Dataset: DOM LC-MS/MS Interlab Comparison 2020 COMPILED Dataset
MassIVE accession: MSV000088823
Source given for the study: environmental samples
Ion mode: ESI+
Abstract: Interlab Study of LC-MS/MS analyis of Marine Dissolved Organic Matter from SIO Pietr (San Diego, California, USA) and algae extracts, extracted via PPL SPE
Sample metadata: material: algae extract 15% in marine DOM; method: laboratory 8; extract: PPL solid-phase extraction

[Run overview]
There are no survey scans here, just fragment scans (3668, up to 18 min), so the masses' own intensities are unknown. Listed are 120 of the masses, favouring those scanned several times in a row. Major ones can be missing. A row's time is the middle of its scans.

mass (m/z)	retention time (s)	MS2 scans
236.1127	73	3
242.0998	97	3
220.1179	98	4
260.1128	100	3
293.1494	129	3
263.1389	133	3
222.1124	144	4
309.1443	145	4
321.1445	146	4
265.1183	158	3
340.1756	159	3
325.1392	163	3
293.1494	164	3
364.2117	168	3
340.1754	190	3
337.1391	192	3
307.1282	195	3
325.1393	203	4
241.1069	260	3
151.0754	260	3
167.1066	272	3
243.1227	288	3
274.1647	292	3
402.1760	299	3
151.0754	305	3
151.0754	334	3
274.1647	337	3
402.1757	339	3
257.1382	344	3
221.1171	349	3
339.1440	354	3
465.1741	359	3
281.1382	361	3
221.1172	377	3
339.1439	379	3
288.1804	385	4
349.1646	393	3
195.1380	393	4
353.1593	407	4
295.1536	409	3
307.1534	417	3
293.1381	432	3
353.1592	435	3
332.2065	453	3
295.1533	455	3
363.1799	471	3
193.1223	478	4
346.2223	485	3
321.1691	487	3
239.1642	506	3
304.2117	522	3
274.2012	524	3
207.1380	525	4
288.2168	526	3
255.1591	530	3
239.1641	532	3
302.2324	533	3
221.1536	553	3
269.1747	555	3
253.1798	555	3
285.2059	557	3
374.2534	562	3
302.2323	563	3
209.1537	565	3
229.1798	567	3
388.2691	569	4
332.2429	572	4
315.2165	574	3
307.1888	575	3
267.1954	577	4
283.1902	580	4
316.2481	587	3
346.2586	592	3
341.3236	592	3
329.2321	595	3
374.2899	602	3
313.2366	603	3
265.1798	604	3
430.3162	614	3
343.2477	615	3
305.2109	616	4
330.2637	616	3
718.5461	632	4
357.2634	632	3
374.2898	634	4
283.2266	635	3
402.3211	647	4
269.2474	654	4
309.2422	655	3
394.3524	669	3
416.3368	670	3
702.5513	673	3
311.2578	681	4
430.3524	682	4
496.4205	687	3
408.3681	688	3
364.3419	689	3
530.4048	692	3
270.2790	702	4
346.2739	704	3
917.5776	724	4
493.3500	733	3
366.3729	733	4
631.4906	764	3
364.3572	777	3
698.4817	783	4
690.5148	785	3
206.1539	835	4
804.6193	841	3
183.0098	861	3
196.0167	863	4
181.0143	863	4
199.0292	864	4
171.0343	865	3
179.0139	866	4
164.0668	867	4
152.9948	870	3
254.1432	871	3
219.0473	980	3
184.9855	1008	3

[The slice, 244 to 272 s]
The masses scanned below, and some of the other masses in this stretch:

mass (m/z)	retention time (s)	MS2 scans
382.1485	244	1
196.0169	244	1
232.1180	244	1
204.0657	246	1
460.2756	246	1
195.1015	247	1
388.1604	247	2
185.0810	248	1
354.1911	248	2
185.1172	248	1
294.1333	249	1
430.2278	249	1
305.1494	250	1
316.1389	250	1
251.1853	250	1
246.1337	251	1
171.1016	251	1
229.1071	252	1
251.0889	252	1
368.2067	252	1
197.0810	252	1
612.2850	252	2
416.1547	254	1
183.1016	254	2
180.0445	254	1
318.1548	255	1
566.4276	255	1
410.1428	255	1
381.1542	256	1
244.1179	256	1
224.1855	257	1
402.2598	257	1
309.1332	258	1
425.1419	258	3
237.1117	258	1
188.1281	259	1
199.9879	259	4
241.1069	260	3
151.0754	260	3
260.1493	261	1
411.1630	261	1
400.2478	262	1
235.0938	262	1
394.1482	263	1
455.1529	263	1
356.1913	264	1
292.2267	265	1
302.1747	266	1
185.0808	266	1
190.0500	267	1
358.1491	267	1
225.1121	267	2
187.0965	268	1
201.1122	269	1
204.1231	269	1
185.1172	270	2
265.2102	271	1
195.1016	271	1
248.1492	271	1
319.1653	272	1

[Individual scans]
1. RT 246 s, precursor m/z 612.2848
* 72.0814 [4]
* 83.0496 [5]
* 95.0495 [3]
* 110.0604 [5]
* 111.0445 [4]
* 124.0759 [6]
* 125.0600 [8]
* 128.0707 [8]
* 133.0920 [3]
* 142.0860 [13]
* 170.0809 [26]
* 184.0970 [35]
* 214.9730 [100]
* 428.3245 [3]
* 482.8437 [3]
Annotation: Ion formula probably C26H46NO15+. This scan alone may not settle the call. Much of the strong signal is not assigned to this ion.

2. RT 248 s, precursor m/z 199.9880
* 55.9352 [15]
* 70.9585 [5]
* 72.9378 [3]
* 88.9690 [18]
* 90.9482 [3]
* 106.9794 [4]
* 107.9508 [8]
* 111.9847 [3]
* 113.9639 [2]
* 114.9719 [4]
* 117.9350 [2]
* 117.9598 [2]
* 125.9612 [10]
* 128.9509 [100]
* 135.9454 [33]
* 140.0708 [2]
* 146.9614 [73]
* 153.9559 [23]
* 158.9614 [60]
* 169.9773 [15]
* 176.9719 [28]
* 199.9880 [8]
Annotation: Likely inorganic or metal-containing ion.

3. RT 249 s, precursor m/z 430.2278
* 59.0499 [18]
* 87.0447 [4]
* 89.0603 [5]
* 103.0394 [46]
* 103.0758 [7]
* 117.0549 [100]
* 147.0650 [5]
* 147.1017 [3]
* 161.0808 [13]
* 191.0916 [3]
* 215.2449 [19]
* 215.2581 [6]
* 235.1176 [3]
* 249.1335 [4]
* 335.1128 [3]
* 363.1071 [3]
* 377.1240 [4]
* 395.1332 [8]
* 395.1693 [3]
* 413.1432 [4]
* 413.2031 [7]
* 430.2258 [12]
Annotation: [M+NH4]+ of C17H32O11, probably COC(=O)COCCOCCOCCOCCOCCOCCOCC(=O)O.
Chance of each structure for C17H32O11 [M+NH4]+:
- COC(=O)COCCOCCOCCOCCOCCOCCOCC(=O)O, p=0.71
- none of these, p=0.29
Annotated peaks:
- 59.0499 C3H7O+
- 89.0603 C4H9O2+
- 103.0394 C4H7O3+
- 103.0758 C5H11O2+
- 117.0549 C5H9O3+
- 147.0650 C6H11O4+
- 161.0808 C7H13O4+
- 413.2031 C17H33O11+ loss of NH3
- 430.2258 C17H36NO11+ precursor

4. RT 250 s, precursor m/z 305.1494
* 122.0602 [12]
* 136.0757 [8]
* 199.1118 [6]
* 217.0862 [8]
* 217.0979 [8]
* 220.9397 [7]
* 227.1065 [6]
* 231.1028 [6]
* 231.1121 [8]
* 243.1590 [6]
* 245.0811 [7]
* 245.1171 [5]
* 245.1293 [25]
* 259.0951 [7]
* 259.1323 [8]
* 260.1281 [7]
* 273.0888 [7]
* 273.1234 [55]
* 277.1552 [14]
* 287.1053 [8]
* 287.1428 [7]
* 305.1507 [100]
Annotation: C16H21N2O4+; most likely C16H20N2O4 as [M+H]+. No structure assigned.
Annotated peaks:
- 122.0602 C7H8NO+
- 136.0757 C8H10NO+
- 199.1118 C14H15O+
- 217.0862 C13H13O3+ loss of C3H8N2O
- 217.0979 C12H13N2O2+ loss of C4H8O2
- 227.1065 C15H15O2+ loss of CH6N2O2
- 231.1028 C14H15O3+ loss of C2H6N2O
- 245.0811 C14H13O4+ loss of C2H8N2
- 245.1171 C15H17O3+ loss of CH4N2O
- 245.1293 C14H17N2O2+ loss of C2H4O2
- 260.1281 C15H18NO3+ loss of CH3NO
- 273.1234 C15H17N2O3+ loss of CH4O
- 277.1552 C15H21N2O3+ loss of CO
- 305.1507 C16H21N2O4+ precursor

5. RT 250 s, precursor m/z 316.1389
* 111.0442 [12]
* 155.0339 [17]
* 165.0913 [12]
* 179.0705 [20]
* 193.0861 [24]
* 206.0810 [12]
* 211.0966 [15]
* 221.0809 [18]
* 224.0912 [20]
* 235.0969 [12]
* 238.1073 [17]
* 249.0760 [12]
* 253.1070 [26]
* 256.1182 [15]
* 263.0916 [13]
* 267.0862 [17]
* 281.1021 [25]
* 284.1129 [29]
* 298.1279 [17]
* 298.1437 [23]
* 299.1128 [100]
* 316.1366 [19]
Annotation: The ion is C14H22NO7+.
Annotated peaks:
- 111.0442 C6H7O2+
- 155.0339 C7H7O4+
- 165.0913 C10H13O2+
- 179.0705 C10H11O3+
- 193.0861 C11H13O3+
- 206.0810 C11H12NO3+
- 211.0966 C11H15O4+
- 221.0809 C12H13O4+
- 224.0912 C11H14NO4+ loss of C3H8O3
- 235.0969 C13H15O4+
- 238.1073 C12H16NO4+ loss of C2H6O3
- 249.0760 C13H13O5+
- 253.1070 C13H17O5+ loss of CH5NO2
- 256.1182 C12H18NO5+ loss of C2H4O2
- 263.0916 C14H15O5+ loss of 2 H2O + NH3
- 267.0862 C13H15O6+
- 281.1021 C14H17O6+ loss of H2O + NH3
- 284.1129 C13H18NO6+ loss of CH4O
- 299.1128 C14H19O7+ loss of NH3
- 316.1366 C14H22NO7+ precursor

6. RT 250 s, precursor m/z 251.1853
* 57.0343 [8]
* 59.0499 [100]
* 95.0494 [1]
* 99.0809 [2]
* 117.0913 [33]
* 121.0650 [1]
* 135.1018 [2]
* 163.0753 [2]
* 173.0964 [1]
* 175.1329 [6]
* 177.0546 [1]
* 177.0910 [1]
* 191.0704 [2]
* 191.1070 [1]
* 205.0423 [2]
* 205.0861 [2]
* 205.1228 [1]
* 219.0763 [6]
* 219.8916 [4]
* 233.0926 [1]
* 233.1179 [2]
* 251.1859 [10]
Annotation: C12H27O5+; most likely C12H26O5 as [M+H]+. No structure assigned. Class: Organooxygen compounds.
Chance of each structure for C12H26O5 [M+H]+:
- Tetrapropylene glycol, CC(O)COC(C)COC(C)COC(C)CO, p=0.23
- CC(O)COCC(C)OC(C)COCC(C)O, p=0.11
- none of these, p=0.66
Annotated peaks:
- 57.0343 C3H5O+
- 59.0499 C3H7O+
- 117.0913 C6H13O2+
- 175.1329 C9H19O3+ loss of C3H8O2
- 251.1859 C12H27O5+ precursor

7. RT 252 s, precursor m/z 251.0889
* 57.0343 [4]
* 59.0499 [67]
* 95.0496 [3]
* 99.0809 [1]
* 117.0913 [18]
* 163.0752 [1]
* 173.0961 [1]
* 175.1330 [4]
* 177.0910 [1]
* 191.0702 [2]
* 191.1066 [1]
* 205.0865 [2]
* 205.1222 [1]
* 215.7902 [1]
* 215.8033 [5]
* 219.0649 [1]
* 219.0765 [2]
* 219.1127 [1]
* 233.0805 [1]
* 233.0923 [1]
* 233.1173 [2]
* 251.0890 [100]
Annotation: Ion formula probably C11H16NaO5+. Another ion of the same compound would help confirm this.
Annotated peaks:
- 57.0343 C3H5O+
- 59.0499 C3H7O+
- 117.0913 C6H13O2+
- 251.0890 C11H16NaO5+ precursor

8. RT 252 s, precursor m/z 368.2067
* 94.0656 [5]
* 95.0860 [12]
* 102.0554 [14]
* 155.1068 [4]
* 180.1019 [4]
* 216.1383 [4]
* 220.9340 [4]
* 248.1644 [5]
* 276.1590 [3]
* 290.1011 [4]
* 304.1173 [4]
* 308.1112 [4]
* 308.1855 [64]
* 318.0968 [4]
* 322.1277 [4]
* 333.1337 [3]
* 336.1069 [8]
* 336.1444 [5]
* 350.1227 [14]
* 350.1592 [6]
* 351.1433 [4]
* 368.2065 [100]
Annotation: C19H30NO6+; most likely C19H29NO6 as [M+H]+. No structure assigned.
Annotated peaks:
- 94.0656 C6H8N+
- 95.0860 C7H11+
- 102.0554 C4H8NO2+
- 155.1068 C9H15O2+
- 180.1019 C10H14NO2+
- 216.1383 C14H18NO+
- 248.1644 C15H22NO2+
- 308.1855 C17H26NO4+ loss of C2H4O2
- 368.2065 C19H30NO6+ precursor

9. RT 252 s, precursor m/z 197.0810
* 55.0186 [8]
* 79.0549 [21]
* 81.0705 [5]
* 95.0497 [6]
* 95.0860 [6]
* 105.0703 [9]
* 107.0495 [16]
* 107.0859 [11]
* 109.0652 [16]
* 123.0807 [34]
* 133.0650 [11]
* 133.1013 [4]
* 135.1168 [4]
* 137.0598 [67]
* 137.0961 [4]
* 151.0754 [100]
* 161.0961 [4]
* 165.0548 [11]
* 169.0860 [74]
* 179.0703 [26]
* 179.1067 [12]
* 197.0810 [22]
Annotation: Level 3: related to the [M+H]+ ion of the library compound, CC(C(=O)O)=C1CCC2(C)CCC(=O)C(C)C2C1=O, with -C5H8 (-68.0626 Da). Likely C10H12O4, observed as [M+H]+. The link is tentative.
Annotated peaks:
- 55.0186 C3H3O+
- 79.0549 C6H7+
- 81.0705 C6H9+
- 95.0497 C6H7O+
- 95.0860 C7H11+
- 105.0703 C8H9+ loss of C2H4O4
- 107.0495 C7H7O+ loss of C3H6O3
- 107.0859 C8H11+ loss of C2H2O4
- 109.0652 C7H9O+ loss of C3H4O3
- 123.0807 C8H11O+ loss of C2H2O3
- 133.0650 C9H9O+ loss of CH2O2 + H2O
- 137.0598 C8H9O2+ loss of C2H4O2
- 151.0754 C9H11O2+ loss of CH2O2
- 169.0860 C9H13O3+ loss of CO
- 179.0703 C10H11O3+ loss of H2O
- 197.0810 C10H13O4+ precursor

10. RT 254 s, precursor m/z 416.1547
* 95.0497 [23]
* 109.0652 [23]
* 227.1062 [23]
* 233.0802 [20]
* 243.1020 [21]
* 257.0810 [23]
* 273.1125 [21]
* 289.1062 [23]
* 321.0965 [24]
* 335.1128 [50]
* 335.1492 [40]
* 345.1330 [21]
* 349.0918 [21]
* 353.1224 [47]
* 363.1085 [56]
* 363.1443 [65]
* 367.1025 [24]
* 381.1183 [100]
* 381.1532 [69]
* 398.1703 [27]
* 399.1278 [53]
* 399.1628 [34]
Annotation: C18H26NO10+; most likely C18H22O10 as [M+NH4]+. No structure assigned.

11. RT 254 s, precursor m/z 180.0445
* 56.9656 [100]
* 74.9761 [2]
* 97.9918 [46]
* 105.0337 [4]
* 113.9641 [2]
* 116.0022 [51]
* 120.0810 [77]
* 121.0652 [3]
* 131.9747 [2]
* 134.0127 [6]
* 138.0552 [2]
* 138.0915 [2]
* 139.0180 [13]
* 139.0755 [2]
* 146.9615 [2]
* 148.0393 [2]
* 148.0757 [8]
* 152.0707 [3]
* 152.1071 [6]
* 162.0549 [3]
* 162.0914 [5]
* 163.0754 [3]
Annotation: Likely calcium adduct ion: CaC6H10N3O+.

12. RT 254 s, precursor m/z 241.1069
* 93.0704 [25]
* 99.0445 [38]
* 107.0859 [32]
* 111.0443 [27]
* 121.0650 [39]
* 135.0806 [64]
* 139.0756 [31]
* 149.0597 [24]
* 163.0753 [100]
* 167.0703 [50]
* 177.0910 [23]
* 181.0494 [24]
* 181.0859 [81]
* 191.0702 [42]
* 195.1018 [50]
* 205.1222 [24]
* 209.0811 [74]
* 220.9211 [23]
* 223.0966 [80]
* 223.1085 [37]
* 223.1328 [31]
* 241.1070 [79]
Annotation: C12H17O5+; most likely C12H16O5 as [M+H]+. No structure assigned.
Annotated peaks:
- 93.0704 C7H9+
- 99.0445 C5H7O2+
- 107.0859 C8H11+
- 111.0443 C6H7O2+
- 121.0650 C8H9O+
- 135.0806 C9H11O+
- 139.0756 C8H11O2+
- 149.0597 C9H9O2+ loss of C3H8O3
- 163.0753 C10H11O2+ loss of C2H6O3
- 167.0703 C9H11O3+ loss of C3H6O2
- 177.0910 C11H13O2+ loss of CH2O2 + H2O
- 181.0494 C9H9O4+ loss of C3H8O
- 181.0859 C10H13O3+ loss of C2H4O2
- 191.0702 C11H11O3+
- 195.1018 C11H15O3+ loss of CH2O2
- 209.0811 C11H13O4+ loss of CH4O
- 223.0966 C12H15O4+ loss of H2O
- 241.1070 C12H17O5+ precursor

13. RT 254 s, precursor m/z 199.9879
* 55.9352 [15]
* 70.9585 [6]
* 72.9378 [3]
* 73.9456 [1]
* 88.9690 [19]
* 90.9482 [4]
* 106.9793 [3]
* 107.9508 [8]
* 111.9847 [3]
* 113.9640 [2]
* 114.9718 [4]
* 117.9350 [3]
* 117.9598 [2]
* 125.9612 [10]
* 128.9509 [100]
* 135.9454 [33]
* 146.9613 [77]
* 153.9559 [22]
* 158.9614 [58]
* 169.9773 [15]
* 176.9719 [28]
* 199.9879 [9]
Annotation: Likely inorganic or metal-containing ion.

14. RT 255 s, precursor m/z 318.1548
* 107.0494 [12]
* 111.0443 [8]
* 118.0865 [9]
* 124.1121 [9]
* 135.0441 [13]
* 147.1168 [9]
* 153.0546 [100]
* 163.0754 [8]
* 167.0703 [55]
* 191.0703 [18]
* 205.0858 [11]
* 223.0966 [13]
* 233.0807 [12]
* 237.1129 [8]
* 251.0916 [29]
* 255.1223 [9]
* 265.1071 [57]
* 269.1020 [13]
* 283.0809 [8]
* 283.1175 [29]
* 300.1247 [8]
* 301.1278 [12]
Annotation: C14H24NO7+; most likely C14H20O7 as [M+NH4]+. No structure assigned.
Annotated peaks:
- 107.0494 C7H7O+
- 111.0443 C6H7O2+
- 135.0441 C8H7O2+
- 147.1168 C11H15+
- 153.0546 C8H9O3+
- 163.0754 C10H11O2+
- 167.0703 C9H11O3+
- 191.0703 C11H11O3+
- 205.0858 C12H13O3+
- 223.0966 C12H15O4+
- 233.0807 C13H13O4+
- 237.1129 C13H17O4+
- 251.0916 C13H15O5+
- 265.1071 C14H17O5+ loss of 2 H2O + NH3
- 269.1020 C13H17O6+
- 283.1175 C14H19O6+ loss of H2O + NH3

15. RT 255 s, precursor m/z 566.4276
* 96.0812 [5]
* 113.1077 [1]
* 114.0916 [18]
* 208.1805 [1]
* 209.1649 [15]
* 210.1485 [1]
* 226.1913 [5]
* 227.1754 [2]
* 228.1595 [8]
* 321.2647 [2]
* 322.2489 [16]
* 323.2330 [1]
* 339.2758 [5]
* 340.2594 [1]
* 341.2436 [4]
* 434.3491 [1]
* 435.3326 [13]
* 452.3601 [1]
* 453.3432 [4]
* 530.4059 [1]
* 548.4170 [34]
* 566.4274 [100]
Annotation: [M+H]+ of C30H55N5O5; best candidate, uncertain: O=C1CCCCCNC(=O)CCCCCNC(=O)CCCCCNC(=O)CCCCCNC(=O)CCCCCN1.
Chance of each structure for C30H55N5O5 [M+H]+:
- O=C1CCCCCNC(=O)CCCCCNC(=O)CCCCCNC(=O)CCCCCNC(=O)CCCCCN1, p=0.58
- none of these, p=0.42
Annotated peaks:
- 96.0812 C6H10N+
- 113.1077 C6H13N2+
- 114.0916 C6H12NO+
- 209.1649 C12H21N2O+
- 226.1913 C12H24N3O+
- 227.1754 C12H23N2O2+
- 228.1595 C12H22NO3+
- 322.2489 C18H32N3O2+
- 339.2758 C18H35N4O2+
- 340.2594 C18H34N3O3+
- 341.2436 C18H33N2O4+
- 434.3491 C24H44N5O2+
- 435.3326 C24H43N4O3+
- 453.3432 C24H45N4O4+
- 548.4170 C30H54N5O4+ loss of H2O
- 566.4274 C30H56N5O5+ precursor

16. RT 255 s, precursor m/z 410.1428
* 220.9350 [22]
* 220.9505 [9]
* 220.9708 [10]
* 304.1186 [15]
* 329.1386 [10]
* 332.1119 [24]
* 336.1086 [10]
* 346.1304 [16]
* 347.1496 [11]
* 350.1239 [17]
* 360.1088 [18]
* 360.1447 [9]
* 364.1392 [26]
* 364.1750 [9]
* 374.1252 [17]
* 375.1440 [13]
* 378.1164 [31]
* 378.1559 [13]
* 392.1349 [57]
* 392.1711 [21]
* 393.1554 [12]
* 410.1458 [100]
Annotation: Neutral losses: CH2O2 to 364.1392.

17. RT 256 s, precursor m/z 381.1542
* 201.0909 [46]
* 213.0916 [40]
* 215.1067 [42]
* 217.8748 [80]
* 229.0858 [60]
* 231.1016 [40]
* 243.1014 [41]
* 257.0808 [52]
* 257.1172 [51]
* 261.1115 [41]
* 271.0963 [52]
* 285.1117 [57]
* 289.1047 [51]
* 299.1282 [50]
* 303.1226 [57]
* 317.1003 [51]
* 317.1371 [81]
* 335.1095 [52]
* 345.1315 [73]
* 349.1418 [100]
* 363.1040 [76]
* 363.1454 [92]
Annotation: The ion is C19H25O8+.
Annotated peaks:
- 201.0909 C13H13O2+
- 213.0916 C14H13O2+
- 215.1067 C14H15O2+
- 229.0858 C14H13O3+
- 231.1016 C14H15O3+
- 243.1014 C15H15O3+
- 257.1172 C16H17O3+
- 271.0963 C16H15O4+
- 299.1282 C18H19O4+
- 303.1226 C17H19O5+ loss of C2H6O3
- 363.1454 C19H23O7+ loss of H2O

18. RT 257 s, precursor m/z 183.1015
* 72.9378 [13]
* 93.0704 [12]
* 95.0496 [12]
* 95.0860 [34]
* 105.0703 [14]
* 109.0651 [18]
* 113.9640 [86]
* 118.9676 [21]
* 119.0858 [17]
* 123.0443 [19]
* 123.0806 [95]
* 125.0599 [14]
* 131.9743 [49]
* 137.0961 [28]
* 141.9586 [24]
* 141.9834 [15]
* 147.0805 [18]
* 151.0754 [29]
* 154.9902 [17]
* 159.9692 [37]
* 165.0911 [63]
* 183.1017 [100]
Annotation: C10H15O3+; most likely C10H14O3 as [M+H]+. No structure assigned.
Annotated peaks:
- 93.0704 C7H9+ loss of C3H6O3
- 95.0496 C6H7O+ loss of C4H8O2
- 95.0860 C7H11+ loss of C3H4O3
- 105.0703 C8H9+ loss of C2H6O3
- 109.0651 C7H9O+ loss of C3H6O2
- 119.0858 C9H11+ loss of CH2O2 + H2O
- 123.0443 C7H7O2+ loss of C3H8O
- 123.0806 C8H11O+ loss of C2H4O2
- 125.0599 C7H9O2+ loss of C3H6O
- 137.0961 C9H13O+ loss of CH2O2
- 147.0805 C10H11O+ loss of 2 H2O
- 151.0754 C9H11O2+ loss of CH4O
- 165.0911 C10H13O2+ loss of H2O
- 183.1017 C10H15O3+ precursor

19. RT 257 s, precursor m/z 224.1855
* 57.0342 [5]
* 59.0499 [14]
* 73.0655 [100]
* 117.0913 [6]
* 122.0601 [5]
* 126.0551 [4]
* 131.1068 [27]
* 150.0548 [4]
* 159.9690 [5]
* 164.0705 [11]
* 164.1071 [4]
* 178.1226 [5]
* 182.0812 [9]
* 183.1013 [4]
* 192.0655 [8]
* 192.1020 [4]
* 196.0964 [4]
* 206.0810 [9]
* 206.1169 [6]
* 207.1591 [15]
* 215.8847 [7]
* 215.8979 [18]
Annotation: C10H26NO4+; most likely C10H22O4 as [M+NH4]+. No structure assigned. Class: Organooxygen compounds.
Annotated peaks:
- 57.0342 C3H5O+
- 59.0499 C3H7O+
- 73.0655 C4H9O+
- 117.0913 C6H13O2+
- 131.1068 C7H15O2+
- 207.1591 C10H23O4+ loss of NH3

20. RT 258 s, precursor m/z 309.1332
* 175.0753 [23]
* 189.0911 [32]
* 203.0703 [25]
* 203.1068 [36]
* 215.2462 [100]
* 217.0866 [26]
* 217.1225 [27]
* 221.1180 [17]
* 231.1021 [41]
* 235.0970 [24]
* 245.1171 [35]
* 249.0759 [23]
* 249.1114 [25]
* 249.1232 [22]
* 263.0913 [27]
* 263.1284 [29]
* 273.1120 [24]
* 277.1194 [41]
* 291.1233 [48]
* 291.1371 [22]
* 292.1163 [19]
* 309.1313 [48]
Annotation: C16H21O6+; most likely C16H20O6 as [M+H]+. No structure assigned.
Annotated peaks:
- 175.0753 C11H11O2+
- 189.0911 C12H13O2+
- 203.0703 C12H11O3+
- 203.1068 C13H15O2+
- 217.0866 C13H13O3+ loss of C3H8O3
- 217.1225 C14H17O2+ loss of C2H4O4
- 221.1180 C13H17O3+ loss of C3H4O3
- 231.1021 C14H15O3+ loss of C2H6O3
- 235.0970 C13H15O4+ loss of C3H6O2
- 245.1171 C15H17O3+ loss of CH2O2 + H2O
- 249.0759 C13H13O5+ loss of C3H8O
- 263.0913 C14H15O5+ loss of C2H6O
- 263.1284 C15H19O4+ loss of CH2O2
- 273.1120 C16H17O4+ loss of 2 H2O
- 291.1233 C16H19O5+ loss of H2O
- 309.1313 C16H21O6+ precursor

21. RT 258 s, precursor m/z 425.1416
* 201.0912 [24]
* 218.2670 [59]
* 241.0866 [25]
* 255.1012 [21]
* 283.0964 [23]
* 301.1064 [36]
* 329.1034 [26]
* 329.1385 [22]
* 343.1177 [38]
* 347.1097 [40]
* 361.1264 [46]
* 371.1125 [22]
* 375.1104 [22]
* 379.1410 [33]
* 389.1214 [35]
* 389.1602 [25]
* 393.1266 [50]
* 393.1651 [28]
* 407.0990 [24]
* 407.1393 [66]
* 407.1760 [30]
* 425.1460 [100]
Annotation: Neutral losses: 2 H2O to 389.1214, CH2O2 + H2O to 361.1264.

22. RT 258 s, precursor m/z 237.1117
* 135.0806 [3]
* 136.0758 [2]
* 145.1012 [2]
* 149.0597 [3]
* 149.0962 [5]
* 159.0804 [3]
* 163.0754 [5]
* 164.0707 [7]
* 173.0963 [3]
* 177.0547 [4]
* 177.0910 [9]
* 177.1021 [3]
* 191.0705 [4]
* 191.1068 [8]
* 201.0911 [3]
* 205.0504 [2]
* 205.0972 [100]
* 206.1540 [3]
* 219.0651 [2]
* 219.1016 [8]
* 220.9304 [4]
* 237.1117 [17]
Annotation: The ion is C13H17O4+. Much of the strong signal is not assigned to this ion.

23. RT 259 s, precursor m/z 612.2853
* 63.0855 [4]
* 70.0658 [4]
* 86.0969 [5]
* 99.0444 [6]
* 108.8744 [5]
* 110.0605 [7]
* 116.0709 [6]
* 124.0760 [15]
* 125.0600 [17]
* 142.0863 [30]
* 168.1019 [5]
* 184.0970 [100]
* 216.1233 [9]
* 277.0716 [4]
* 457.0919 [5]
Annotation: Ion formula probably C26H46NO15+. This scan alone may not settle the call.
Annotated peaks:
- 70.0658 C4H8N+
- 86.0969 C5H12N+
- 99.0444 C5H7O2+
- 110.0605 C6H8NO+
- 116.0709 C5H10NO2+
- 124.0760 C7H10NO+
- 125.0600 C7H9O2+
- 142.0863 C7H12NO2+
- 168.1019 C9H14NO2+
- 184.0970 C9H14NO3+
- 216.1233 C10H18NO4+
- 277.0716 C14H13O6+

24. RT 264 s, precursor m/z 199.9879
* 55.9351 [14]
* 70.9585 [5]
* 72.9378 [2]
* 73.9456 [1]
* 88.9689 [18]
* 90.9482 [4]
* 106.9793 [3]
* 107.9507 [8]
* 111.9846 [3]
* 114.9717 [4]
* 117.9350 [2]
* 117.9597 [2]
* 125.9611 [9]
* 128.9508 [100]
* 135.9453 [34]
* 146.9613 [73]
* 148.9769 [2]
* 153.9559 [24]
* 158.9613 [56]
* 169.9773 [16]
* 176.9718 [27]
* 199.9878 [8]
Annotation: Likely inorganic or metal-containing ion.

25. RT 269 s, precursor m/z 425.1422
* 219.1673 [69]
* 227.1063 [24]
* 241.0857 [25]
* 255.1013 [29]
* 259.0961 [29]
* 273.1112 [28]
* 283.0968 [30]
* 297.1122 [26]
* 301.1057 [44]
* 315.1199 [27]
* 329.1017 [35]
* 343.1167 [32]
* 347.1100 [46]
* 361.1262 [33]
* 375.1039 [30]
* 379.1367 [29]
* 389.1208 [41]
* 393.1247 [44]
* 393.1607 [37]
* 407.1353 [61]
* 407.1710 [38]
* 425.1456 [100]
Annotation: Ion formula probably C20H25O10+. This scan alone may not settle the call.

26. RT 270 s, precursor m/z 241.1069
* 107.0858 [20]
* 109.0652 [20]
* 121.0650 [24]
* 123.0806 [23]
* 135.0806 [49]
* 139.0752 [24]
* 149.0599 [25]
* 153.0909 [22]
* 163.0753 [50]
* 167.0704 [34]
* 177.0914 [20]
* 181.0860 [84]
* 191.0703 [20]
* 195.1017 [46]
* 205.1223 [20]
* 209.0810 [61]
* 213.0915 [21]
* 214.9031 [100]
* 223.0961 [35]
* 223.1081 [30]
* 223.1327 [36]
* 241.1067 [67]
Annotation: The ion is C12H17O5+.
Annotated peaks:
- 107.0858 C8H11+
- 109.0652 C7H9O+
- 121.0650 C8H9O+
- 123.0806 C8H11O+
- 135.0806 C9H11O+
- 139.0752 C8H11O2+
- 149.0599 C9H9O2+ loss of C3H8O3
- 153.0909 C9H13O2+ loss of C3H4O3
- 163.0753 C10H11O2+ loss of C2H6O3
- 167.0704 C9H11O3+ loss of C3H6O2
- 177.0914 C11H13O2+ loss of CH2O2 + H2O
- 181.0860 C10H13O3+ loss of C2H4O2
- 191.0703 C11H11O3+
- 195.1017 C11H15O3+ loss of CH2O2
- 209.0810 C11H13O4+ loss of CH4O
- 223.0961 C12H15O4+ loss of H2O
- 241.1067 C12H17O5+ precursor

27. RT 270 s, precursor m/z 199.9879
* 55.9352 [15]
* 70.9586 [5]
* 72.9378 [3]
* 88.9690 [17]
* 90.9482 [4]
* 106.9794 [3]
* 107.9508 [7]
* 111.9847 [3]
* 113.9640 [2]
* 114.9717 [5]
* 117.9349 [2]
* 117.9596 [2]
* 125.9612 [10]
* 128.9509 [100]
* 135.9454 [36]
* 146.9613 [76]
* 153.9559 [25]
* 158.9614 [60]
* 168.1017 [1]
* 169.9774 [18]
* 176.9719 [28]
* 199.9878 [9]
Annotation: Likely inorganic or metal-containing ion.

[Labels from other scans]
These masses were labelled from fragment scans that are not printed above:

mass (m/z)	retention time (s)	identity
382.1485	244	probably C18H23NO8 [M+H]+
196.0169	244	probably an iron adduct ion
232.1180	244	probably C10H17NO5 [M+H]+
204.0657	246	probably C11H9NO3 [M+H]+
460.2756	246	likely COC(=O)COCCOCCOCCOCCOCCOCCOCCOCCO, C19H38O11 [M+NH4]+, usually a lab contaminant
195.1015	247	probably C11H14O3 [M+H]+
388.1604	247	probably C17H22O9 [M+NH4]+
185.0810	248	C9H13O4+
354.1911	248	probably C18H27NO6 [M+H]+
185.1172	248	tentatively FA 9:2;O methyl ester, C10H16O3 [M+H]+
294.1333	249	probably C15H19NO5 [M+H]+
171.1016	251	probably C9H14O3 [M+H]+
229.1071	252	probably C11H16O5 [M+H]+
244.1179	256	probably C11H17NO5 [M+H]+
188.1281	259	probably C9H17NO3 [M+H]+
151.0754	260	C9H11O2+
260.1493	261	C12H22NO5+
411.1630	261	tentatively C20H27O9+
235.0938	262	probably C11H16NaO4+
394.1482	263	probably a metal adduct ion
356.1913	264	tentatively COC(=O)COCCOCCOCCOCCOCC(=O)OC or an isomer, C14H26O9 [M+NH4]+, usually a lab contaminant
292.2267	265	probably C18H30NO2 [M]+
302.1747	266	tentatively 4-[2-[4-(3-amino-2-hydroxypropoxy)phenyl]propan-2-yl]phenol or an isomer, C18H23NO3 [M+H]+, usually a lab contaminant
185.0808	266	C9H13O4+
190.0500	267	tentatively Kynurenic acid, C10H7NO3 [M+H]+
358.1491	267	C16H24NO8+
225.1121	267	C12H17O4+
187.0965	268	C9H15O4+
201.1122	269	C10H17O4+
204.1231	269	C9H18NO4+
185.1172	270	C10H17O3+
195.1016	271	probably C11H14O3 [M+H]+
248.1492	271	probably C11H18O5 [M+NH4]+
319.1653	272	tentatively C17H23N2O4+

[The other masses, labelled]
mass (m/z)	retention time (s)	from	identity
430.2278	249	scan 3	likely COC(=O)COCCOCCOCCOCCOCCOCCOCC(=O)O, C17H32O11 [M+NH4]+, usually a lab contaminant
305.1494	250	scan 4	probably C16H20N2O4 [M+H]+
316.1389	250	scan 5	C14H22NO7+
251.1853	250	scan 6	probably C12H26O5 [M+H]+
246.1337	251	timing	probably [M+NH4]+ of the molecule that gives 229.1071 (C11H16O5)
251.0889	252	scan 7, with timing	probably [M+Na]+ of the molecule that gives 229.1071 (C11H16O5)
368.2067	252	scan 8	probably C19H29NO6 [M+H]+
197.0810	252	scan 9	probably C10H12O4 [M+H]+
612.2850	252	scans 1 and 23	tentatively C26H46NO15+ (the spectrum may be mixed)
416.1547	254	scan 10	probably C18H22O10 [M+NH4]+
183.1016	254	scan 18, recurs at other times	probably C10H14O3 [M+H]+ (perhaps background, or a peak's tail)
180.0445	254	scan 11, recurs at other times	probably a calcium adduct ion (perhaps background, or a peak's tail)
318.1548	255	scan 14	probably C14H20O7 [M+NH4]+
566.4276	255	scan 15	tentatively O=C1CCCCCNC(=O)CCCCCNC(=O)CCCCCNC(=O)CCCCCNC(=O)CCCCCN1, C30H55N5O5 [M+H]+, usually a lab contaminant
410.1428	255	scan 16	no label
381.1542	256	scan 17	C19H25O8+
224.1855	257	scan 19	probably C10H22O4 [M+NH4]+
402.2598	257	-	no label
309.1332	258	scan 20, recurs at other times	probably C16H20O6 [M+H]+ (perhaps background, or a peak's tail)
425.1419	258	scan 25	tentatively C20H25O10+
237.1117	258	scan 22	probably C13H17O4+ (the spectrum may be mixed)
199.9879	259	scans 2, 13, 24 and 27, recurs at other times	probably an inorganic or metal-containing ion (perhaps background, or a peak's tail)
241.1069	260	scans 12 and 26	probably C12H16O5 [M+H]+
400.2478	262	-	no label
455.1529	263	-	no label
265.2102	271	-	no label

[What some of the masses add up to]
- At 252 s, 3 masses probably come from one molecule, C11H16O5: 229.1071 [M+H]+, 251.0889 [M+Na]+ and 246.1337 [M+NH4]+.